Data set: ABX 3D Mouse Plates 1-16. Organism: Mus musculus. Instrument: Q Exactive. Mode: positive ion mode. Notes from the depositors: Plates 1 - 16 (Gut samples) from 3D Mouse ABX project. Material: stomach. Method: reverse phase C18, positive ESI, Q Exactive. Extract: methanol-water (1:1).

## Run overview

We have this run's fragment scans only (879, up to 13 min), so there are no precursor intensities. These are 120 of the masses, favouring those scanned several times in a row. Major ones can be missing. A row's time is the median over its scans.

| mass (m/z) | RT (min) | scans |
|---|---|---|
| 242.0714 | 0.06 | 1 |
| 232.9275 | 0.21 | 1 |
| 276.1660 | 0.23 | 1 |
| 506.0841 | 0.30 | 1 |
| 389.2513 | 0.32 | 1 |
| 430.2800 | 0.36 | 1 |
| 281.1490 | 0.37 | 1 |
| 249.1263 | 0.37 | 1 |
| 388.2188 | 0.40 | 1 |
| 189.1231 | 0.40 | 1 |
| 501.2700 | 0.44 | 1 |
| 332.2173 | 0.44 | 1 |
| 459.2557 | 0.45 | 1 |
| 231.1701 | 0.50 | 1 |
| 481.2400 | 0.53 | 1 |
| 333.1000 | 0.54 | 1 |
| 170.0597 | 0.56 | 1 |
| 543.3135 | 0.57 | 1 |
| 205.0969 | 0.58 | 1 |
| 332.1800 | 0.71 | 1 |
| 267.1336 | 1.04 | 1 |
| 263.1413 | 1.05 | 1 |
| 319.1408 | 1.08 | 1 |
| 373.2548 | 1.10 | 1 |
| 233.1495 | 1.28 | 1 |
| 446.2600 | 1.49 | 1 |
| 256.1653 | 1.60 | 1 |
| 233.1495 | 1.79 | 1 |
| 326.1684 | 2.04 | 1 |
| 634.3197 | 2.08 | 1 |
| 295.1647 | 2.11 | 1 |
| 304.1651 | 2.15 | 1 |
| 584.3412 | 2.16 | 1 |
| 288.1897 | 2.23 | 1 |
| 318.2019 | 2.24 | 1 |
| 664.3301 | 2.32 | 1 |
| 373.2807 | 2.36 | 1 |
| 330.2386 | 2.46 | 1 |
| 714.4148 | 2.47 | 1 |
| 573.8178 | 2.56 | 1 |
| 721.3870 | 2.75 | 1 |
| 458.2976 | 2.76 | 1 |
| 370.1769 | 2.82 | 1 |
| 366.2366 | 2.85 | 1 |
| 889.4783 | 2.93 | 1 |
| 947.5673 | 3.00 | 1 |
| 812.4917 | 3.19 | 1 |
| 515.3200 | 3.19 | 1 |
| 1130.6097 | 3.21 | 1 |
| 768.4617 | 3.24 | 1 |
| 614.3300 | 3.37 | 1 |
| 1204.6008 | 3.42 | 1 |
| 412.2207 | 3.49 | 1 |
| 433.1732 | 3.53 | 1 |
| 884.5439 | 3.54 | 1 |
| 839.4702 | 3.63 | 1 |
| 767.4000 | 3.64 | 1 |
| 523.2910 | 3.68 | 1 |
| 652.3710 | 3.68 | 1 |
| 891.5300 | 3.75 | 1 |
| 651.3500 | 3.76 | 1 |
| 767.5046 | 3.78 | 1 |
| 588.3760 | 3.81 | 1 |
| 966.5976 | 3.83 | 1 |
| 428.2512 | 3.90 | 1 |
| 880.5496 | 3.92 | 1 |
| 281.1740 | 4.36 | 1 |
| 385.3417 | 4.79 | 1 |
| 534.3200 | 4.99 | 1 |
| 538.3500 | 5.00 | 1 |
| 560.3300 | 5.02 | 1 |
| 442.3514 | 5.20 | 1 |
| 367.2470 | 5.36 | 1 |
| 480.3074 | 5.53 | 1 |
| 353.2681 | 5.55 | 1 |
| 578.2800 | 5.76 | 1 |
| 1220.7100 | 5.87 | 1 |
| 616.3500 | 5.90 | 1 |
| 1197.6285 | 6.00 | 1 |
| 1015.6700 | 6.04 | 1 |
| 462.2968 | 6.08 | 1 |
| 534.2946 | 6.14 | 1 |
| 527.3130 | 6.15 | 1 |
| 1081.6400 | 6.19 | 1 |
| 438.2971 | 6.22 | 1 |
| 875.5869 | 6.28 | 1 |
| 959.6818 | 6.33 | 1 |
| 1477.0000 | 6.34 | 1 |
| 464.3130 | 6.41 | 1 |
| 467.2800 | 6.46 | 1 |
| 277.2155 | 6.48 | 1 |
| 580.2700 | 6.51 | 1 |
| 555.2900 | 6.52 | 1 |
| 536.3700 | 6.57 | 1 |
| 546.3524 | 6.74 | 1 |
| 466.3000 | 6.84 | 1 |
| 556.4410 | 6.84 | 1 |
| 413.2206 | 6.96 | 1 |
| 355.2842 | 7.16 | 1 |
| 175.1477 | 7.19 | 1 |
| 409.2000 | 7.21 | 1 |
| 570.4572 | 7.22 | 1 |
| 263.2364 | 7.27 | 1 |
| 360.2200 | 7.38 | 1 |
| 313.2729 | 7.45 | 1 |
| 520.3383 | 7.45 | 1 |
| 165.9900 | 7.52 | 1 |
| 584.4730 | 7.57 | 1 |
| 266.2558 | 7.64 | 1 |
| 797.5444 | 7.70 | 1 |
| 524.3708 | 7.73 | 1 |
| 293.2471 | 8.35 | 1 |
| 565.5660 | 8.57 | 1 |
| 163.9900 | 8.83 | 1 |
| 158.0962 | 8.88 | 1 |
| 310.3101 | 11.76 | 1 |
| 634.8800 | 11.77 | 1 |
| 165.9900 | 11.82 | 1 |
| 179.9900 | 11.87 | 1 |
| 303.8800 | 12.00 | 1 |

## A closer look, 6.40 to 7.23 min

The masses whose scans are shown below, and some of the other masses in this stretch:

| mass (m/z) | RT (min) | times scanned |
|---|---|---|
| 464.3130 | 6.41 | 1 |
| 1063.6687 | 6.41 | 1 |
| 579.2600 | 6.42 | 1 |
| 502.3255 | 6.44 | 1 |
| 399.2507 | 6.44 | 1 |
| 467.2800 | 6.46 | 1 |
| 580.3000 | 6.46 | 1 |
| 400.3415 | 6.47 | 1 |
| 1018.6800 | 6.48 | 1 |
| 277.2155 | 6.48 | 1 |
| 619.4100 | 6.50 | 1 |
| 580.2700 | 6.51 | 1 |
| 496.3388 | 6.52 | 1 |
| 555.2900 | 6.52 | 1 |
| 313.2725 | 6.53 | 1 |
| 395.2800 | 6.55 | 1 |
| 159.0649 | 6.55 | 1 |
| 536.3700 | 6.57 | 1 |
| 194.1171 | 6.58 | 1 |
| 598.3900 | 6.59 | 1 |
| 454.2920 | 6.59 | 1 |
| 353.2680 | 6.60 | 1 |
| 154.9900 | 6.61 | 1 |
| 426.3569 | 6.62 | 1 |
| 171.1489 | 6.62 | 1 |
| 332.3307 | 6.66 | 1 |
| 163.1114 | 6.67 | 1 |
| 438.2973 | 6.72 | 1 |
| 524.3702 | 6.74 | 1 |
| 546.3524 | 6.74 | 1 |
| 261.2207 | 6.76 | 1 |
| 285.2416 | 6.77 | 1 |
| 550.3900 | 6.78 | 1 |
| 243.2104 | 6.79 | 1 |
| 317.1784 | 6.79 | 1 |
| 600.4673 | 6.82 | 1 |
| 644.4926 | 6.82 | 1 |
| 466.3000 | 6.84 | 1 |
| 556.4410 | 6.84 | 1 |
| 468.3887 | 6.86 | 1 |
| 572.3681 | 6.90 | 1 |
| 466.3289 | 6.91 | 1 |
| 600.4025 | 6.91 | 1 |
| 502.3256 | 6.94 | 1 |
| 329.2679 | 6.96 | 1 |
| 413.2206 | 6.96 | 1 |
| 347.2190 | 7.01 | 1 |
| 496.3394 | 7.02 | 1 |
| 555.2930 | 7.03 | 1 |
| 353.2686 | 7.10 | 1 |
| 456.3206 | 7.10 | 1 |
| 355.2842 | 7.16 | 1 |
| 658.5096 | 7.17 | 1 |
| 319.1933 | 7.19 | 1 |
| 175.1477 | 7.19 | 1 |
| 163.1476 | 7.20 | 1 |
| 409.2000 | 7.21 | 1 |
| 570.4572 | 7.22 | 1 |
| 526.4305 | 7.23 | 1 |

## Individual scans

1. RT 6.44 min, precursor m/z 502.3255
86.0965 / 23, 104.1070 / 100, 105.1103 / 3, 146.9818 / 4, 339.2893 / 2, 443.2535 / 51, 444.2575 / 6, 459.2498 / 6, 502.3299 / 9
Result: Ion C24H50NNaO6P+, likely [M+Na]+ of C24H50NO6P; structure open. Likely class: Glycerophospholipids.
Annotated peaks: 502.3299 precursor | 443.2535 C21H41NaO6P+ (C3H9N lost) | 146.9818 C2H5NaO4P+ | 104.1070 C5H14NO+ | 86.0965 C5H12N+

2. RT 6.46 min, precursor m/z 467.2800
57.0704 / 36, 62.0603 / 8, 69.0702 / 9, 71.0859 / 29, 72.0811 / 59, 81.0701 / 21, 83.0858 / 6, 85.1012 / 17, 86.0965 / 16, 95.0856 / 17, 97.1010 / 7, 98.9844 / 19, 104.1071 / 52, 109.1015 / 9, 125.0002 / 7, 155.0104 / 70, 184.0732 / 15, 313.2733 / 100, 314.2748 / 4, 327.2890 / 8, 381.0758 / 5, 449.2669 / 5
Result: By mass alone: 109.1015 C8H13+, 104.1071 C5H14NO+, 97.1010 C7H13+, 95.0856 C7H11+, 86.0965 C5H12N+, 85.1012 C6H13+, 83.0858 C6H11+, 81.0701 C6H9+, 72.0811 C4H10N+, 71.0859 C5H11+, 69.0702 C5H9+, 62.0603 C2H8NO+, 57.0704 C4H9+. Formula: undetermined. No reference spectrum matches.

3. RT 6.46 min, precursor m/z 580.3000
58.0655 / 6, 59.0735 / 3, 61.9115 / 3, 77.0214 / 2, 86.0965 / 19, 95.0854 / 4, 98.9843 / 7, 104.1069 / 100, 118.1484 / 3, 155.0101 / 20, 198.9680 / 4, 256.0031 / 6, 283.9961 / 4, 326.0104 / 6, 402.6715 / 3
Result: By mass alone: 104.1069 C5H14NO+, 86.0965 C5H12N+, 58.0655 C3H8N+. Formula: undetermined. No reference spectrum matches.

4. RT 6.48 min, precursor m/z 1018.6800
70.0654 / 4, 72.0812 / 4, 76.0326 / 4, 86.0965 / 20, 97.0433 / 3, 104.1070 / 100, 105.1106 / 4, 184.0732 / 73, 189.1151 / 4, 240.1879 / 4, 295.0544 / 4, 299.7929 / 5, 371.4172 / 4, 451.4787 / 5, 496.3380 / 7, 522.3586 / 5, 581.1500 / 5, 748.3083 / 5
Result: By mass alone: 104.1070 C5H14NO+, 86.0965 C5H12N+. Formula: undetermined. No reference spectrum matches.

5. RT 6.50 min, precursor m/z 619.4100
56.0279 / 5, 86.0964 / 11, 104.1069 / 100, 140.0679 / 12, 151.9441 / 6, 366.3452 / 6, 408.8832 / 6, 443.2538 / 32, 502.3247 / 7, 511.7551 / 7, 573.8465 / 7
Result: By mass alone: 104.1069 C5H14NO+, 86.0964 C5H12N+. Formula: undetermined. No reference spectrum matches.

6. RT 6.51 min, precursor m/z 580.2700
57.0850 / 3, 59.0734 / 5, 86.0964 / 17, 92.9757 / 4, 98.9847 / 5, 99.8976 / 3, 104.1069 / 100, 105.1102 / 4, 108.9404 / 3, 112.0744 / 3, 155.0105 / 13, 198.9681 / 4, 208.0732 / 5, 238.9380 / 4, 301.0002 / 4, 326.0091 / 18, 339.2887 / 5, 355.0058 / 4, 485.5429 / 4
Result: By mass alone: 104.1069 C5H14NO+, 86.0964 C5H12N+. Formula: undetermined. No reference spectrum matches.

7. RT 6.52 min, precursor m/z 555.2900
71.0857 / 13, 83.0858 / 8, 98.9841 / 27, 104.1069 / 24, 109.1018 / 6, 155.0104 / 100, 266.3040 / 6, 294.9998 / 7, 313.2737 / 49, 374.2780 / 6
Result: Tentatively the lipid LPI 16:0 (C25H49O12P, [M+H-H2O]+).
Annotated peaks: 313.2737 C19H37O3+ | 155.0104 C3H8O5P+ | 109.1018 C8H13+ | 98.9841 H4O4P+ | 83.0858 C6H11+ | 71.0857 C5H11+

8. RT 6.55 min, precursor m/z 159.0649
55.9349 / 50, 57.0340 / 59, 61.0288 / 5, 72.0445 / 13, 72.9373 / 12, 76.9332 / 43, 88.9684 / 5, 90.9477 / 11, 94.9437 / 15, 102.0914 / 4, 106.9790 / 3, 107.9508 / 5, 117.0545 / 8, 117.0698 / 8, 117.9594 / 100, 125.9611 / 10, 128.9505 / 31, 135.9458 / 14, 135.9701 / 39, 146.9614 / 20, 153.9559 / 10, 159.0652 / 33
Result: Ion C7H11O4+, likely [M+H]+ of C7H10O4; structure open.

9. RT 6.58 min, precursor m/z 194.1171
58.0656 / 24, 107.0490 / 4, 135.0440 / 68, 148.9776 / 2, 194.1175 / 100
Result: Tentatively (4-carboxyphenyl)methyl-trimethylazanium, C[N+](C)(C)Cc1ccc(C(=O)O)cc1 (C11H16NO2, [M]+).
Annotated peaks: 194.1175 precursor | 135.0440 C8H7O2+ (C3H9N lost) | 107.0490 C7H7O+ (C4H9NO lost) | 58.0656 C3H8N+
Possible structures for C11H16NO2 [M]+ (probability): (4-carboxyphenyl)methyl-trimethylazanium, C[N+](C)(C)Cc1ccc(C(=O)O)cc1 (0.58) | (3-carboxyphenyl)methyl-trimethylazanium, C[N+](C)(C)Cc1cccc(C(=O)O)c1 (0.06) | other (0.36)

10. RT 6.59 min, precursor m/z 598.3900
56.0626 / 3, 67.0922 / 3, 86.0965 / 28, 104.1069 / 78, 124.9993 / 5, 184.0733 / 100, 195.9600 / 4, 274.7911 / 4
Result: By mass alone: 104.1069 C5H14NO+, 86.0965 C5H12N+. Formula: undetermined. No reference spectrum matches.

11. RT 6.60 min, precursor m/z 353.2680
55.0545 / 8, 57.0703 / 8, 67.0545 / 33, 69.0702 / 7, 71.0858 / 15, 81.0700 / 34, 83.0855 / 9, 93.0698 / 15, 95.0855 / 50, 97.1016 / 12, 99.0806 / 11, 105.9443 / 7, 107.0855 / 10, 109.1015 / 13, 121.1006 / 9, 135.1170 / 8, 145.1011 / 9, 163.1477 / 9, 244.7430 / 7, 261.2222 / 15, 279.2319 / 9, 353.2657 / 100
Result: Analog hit: MG 18:1 | [M+H-H2O]+ | delta +13.9793 | +O -H2. Ion formula C21H37O4+. The link is tentative.
Annotated peaks: 353.2657 precursor | 279.2319 C18H31O2+ (C3H6O2 lost) | 261.2222 C18H29O+ (C3H8O3 lost) | 163.1477 C12H19+ | 135.1170 C10H15+ | 121.1006 C9H13+ | 109.1015 C8H13+ | 107.0855 C8H11+ | 99.0806 C6H11O+ | 97.1016 C7H13+ | 95.0855 C7H11+ | 93.0698 C7H9+ | 83.0855 C6H11+ | 81.0700 C6H9+ | 71.0858 C5H11+ | 69.0702 C5H9+ | 67.0545 C5H7+ | 57.0703 C4H9+ | 55.0545 C4H7+

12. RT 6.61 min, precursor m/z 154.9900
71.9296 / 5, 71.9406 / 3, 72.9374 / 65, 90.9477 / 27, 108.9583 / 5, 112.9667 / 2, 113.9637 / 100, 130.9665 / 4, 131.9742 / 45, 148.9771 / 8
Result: Reads as inorganic or metal-containing ion.

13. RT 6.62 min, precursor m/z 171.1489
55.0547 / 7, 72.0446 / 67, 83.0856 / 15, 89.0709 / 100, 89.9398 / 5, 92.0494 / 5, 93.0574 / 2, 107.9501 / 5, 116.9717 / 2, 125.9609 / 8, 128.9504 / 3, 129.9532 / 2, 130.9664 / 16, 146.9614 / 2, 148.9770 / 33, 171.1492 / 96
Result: Tentatively 3-Cyclohexyl-1,1-dimethylurea, CN(C)C(=O)NC1CCCCC1 (C9H18N2O, [M+H]+).
Annotated peaks: 171.1492 precursor | 92.0494 C6H6N+ | 89.0709 C3H9N2O+ (C6H10 lost) | 83.0856 C6H11+ (C3H8N2O lost) | 72.0446 C3H6NO+ (C6H13N lost) | 55.0547 C4H7+
Possible structures for C9H18N2O [M+H]+ (probability): 3-Cyclohexyl-1,1-dimethylurea, CN(C)C(=O)NC1CCCCC1 (0.57) | other (0.43)

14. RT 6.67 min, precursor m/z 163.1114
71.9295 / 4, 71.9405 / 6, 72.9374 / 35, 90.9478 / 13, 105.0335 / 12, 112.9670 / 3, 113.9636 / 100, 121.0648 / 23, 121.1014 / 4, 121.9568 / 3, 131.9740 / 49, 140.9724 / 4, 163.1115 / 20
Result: Reads as inorganic or metal-containing ion.

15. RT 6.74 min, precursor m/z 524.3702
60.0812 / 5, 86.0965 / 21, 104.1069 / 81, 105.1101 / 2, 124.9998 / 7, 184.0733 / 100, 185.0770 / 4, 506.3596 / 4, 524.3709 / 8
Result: Fragments are those of a lysophosphatidylcholine. Mass fits LPC 18:0, C26H54NO7P, as [M+H]+. The spectrum gives chain length, not branching or attachment site.
Annotated peaks: 524.3709 precursor | 184.0733 C5H15NO4P+ | 124.9998 C2H6O4P+ | 104.1069 C5H14NO+ | 86.0965 C5H12N+ | 60.0812 C3H10N+

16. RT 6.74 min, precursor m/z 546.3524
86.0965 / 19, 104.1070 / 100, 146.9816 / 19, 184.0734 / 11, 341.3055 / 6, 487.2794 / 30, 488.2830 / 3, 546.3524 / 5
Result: Appears at about the same time as scan 15, and together they fit one molecule, C26H54NO7P, as [M+H]+ there and [M+Na]+ here. So this ion is probably C26H54NNaO7P+.
Annotated peaks: 546.3524 precursor | 487.2794 C23H45NaO7P+ (C3H9N lost) | 341.3055 C21H41O3+ | 146.9816 C2H5NaO4P+ | 104.1070 C5H14NO+ | 86.0965 C5H12N+

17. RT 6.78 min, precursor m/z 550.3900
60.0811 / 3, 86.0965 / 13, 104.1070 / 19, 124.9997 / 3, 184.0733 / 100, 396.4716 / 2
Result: By mass alone: 104.1070 C5H14NO+, 86.0965 C5H12N+. Candidate ion formulas, none certain: C35H52NO4+ 0.16. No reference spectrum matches.

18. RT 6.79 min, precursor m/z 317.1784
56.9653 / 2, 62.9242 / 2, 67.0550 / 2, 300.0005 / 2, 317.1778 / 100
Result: Tentative composition C17H25N4S+. This scan alone may not settle the call.

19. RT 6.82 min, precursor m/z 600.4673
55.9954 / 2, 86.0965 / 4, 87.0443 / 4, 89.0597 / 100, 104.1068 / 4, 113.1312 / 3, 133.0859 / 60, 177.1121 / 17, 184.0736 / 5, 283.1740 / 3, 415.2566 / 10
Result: [M+NH4]+ of C30H62O10; probably Polidocanol, CCCCCCCCCCCCOCCOCCOCCOCCOCCOCCOCCOCCOCCO or a near isomer. Likely class: Organooxygen compounds.
Annotated peaks: 177.1121 C8H17O4+ | 133.0859 C6H13O3+ | 89.0597 C4H9O2+ | 87.0443 C4H7O2+

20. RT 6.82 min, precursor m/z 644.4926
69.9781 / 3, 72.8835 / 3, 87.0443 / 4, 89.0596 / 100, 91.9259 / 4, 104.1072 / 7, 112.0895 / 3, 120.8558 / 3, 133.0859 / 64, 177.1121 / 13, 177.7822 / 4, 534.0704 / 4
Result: Ion C32H70NO11+, likely [M+NH4]+ of C32H66O11; structure open. Likely class: Organooxygen compounds.
Annotated peaks: 177.1121 C8H17O4+ | 133.0859 C6H13O3+ | 89.0596 C4H9O2+
Possible structures for C32H66O11 [M+NH4]+ (probability): CCCCCCCCCCCCOCCOCCOCCOCCOCCOCCOCCOCCOCCOCCO (0.37) | CC(C)CC(C)CC(CC(C)C)OCCOCCOCCOCCOCCOCCOCCOCCOCCOCCO (0.06) | CCCCCCCCCCC(C)OCCOCCOCCOCCOCCOCCOCCOCCOCCOCCO (in silico) (0.04) | other (0.53)

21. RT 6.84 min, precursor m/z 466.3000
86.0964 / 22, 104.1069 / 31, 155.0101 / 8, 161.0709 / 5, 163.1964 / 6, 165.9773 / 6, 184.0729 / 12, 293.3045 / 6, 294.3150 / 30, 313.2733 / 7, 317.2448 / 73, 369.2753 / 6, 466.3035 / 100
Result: By mass alone: 104.1069 C5H14NO+, 86.0964 C5H12N+. Formula: undetermined. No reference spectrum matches.

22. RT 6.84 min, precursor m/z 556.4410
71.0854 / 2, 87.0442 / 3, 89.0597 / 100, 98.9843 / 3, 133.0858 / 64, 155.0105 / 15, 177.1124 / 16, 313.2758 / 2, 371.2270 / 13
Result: [M+NH4]+ of C28H58O9; probably Octaethylene glycol monododecyl ether, CCCCCCCCCCCCOCCOCCOCCOCCOCCOCCOCCOCCO or a near isomer. Likely class: Organooxygen compounds.
Annotated peaks: 371.2270 C16H35O9+ | 177.1124 C8H17O4+ | 133.0858 C6H13O3+ | 89.0597 C4H9O2+

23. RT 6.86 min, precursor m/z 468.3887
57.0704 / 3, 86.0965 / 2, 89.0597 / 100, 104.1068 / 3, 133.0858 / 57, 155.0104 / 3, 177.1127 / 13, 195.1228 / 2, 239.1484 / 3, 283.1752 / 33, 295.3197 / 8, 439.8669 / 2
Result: Ion C24H54NO7+, likely [M+NH4]+ of C24H50O7; structure open. Likely class: Organooxygen compounds.
Annotated peaks: 283.1752 C12H27O7+
Possible structures for C24H50O7 [M+NH4]+ (probability): Hexaethylene glycol monododecyl ether, CCCCCCCCCCCCOCCOCCOCCOCCOCCOCCO (0.15) | CCCCCCCCCCC(C)OCCOCCOCCOCCOCCOCCO (in silico) (0.05) | CCCCCCCC(CCCC)OCCOCCOCCOCCOCCOCCO (0.04) | other (0.76)

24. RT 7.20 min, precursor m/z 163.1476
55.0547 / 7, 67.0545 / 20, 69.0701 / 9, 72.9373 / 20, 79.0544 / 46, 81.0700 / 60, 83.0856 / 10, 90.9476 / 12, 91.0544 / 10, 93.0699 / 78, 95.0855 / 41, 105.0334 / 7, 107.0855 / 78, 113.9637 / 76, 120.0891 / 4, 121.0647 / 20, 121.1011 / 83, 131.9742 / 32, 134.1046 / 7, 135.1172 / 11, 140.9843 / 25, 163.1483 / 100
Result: Ion formula C12H19+; adduct and structure open.
Annotated peaks: 163.1483 precursor | 135.1172 C10H15+ (C2H4 lost) | 121.1011 C9H13+ (C3H6 lost) | 107.0855 C8H11+ (C4H8 lost) | 95.0855 C7H11+ (C5H8 lost) | 93.0699 C7H9+ (C5H10 lost) | 91.0544 C7H7+ (C5H12 lost) | 83.0856 C6H11+ (C6H8 lost) | 81.0700 C6H9+ (C6H10 lost) | 79.0544 C6H7+ (C6H12 lost) | 69.0701 C5H9+ (C7H10 lost) | 67.0545 C5H7+ (C7H12 lost) | 55.0547 C4H7+

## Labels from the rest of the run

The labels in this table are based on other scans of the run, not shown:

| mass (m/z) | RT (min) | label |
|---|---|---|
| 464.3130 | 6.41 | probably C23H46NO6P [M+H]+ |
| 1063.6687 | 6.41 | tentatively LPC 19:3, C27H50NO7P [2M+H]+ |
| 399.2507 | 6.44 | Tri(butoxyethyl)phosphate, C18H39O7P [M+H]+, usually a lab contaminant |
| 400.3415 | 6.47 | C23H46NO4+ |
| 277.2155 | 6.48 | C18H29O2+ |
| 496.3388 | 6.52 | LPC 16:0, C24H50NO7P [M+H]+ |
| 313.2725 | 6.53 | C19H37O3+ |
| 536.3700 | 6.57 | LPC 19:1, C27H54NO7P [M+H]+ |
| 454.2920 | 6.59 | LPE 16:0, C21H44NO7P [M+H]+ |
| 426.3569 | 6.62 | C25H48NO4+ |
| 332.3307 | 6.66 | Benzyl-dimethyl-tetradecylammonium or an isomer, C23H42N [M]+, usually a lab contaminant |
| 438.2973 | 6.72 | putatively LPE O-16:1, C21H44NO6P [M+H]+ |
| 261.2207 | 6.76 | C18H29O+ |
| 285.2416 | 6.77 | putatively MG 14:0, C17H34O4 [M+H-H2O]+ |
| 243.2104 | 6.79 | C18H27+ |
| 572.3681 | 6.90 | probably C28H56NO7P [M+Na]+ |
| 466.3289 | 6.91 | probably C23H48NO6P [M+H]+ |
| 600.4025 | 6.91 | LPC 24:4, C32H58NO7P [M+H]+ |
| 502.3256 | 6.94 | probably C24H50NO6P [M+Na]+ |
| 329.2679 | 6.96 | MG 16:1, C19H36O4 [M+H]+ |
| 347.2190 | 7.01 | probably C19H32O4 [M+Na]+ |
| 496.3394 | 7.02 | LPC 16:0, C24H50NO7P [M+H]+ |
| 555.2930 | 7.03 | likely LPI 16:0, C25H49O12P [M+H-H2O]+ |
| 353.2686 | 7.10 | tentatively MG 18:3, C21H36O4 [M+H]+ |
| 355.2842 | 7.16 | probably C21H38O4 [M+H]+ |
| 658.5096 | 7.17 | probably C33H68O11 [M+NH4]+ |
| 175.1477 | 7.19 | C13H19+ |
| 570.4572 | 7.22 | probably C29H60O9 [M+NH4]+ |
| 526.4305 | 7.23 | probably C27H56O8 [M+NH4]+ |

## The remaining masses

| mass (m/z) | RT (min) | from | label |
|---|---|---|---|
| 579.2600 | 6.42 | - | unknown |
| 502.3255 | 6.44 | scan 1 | probably C24H50NO6P [M+Na]+ |
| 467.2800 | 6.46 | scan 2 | unknown |
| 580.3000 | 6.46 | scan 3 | unknown |
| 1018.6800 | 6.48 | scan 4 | unknown |
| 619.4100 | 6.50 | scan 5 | unknown |
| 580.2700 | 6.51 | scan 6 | unknown |
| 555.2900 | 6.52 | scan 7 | tentatively LPI 16:0, C25H49O12P [M+H-H2O]+ |
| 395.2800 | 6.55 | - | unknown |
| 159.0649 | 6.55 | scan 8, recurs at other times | probably C7H10O4 [M+H]+ (perhaps background, or a peak's tail) |
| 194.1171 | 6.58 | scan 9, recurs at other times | tentatively (4-carboxyphenyl)methyl-trimethylazanium, C11H16NO2 [M]+, usually a lab contaminant (perhaps background, or a peak's tail) |
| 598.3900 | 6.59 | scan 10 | unknown |
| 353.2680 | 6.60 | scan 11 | C21H37O4+ |
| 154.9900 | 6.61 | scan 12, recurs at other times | probably an inorganic or metal-containing ion (perhaps background, or a peak's tail) |
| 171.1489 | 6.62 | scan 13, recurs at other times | tentatively 3-Cyclohexyl-1,1-dimethylurea, C9H18N2O [M+H]+ (perhaps background, or a peak's tail) |
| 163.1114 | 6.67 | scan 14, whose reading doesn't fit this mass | unknown |
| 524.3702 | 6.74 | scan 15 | LPC 18:0, C26H54NO7P [M+H]+ |
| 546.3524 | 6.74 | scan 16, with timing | probably [M+Na]+ of the molecule that gives 524.3702 (LPC 18:0) |
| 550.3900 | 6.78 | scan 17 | unknown |
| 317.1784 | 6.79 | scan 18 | tentatively C17H25N4S+ |
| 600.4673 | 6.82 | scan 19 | likely Polidocanol or an isomer, C30H62O10 [M+NH4]+, usually a lab contaminant |
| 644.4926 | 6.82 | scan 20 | probably C32H66O11 [M+NH4]+, in a PEG-type series, so probably a contaminant |
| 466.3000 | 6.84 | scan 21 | unknown |
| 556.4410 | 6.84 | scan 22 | likely Octaethylene glycol monododecyl ether or an isomer, C28H58O9 [M+NH4]+, usually a lab contaminant |
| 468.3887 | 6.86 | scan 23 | probably C24H50O7 [M+NH4]+, in a PEG-type series, so probably a contaminant |
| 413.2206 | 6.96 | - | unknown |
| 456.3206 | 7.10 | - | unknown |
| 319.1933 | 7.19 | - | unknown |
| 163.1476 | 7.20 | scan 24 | C12H19+ |
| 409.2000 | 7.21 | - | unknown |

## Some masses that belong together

- At 6.74 min, 2 masses probably come from one molecule, LPC 18:0 (C26H54NO7P): 524.3702 [M+H]+ and 546.3524 [M+Na]+.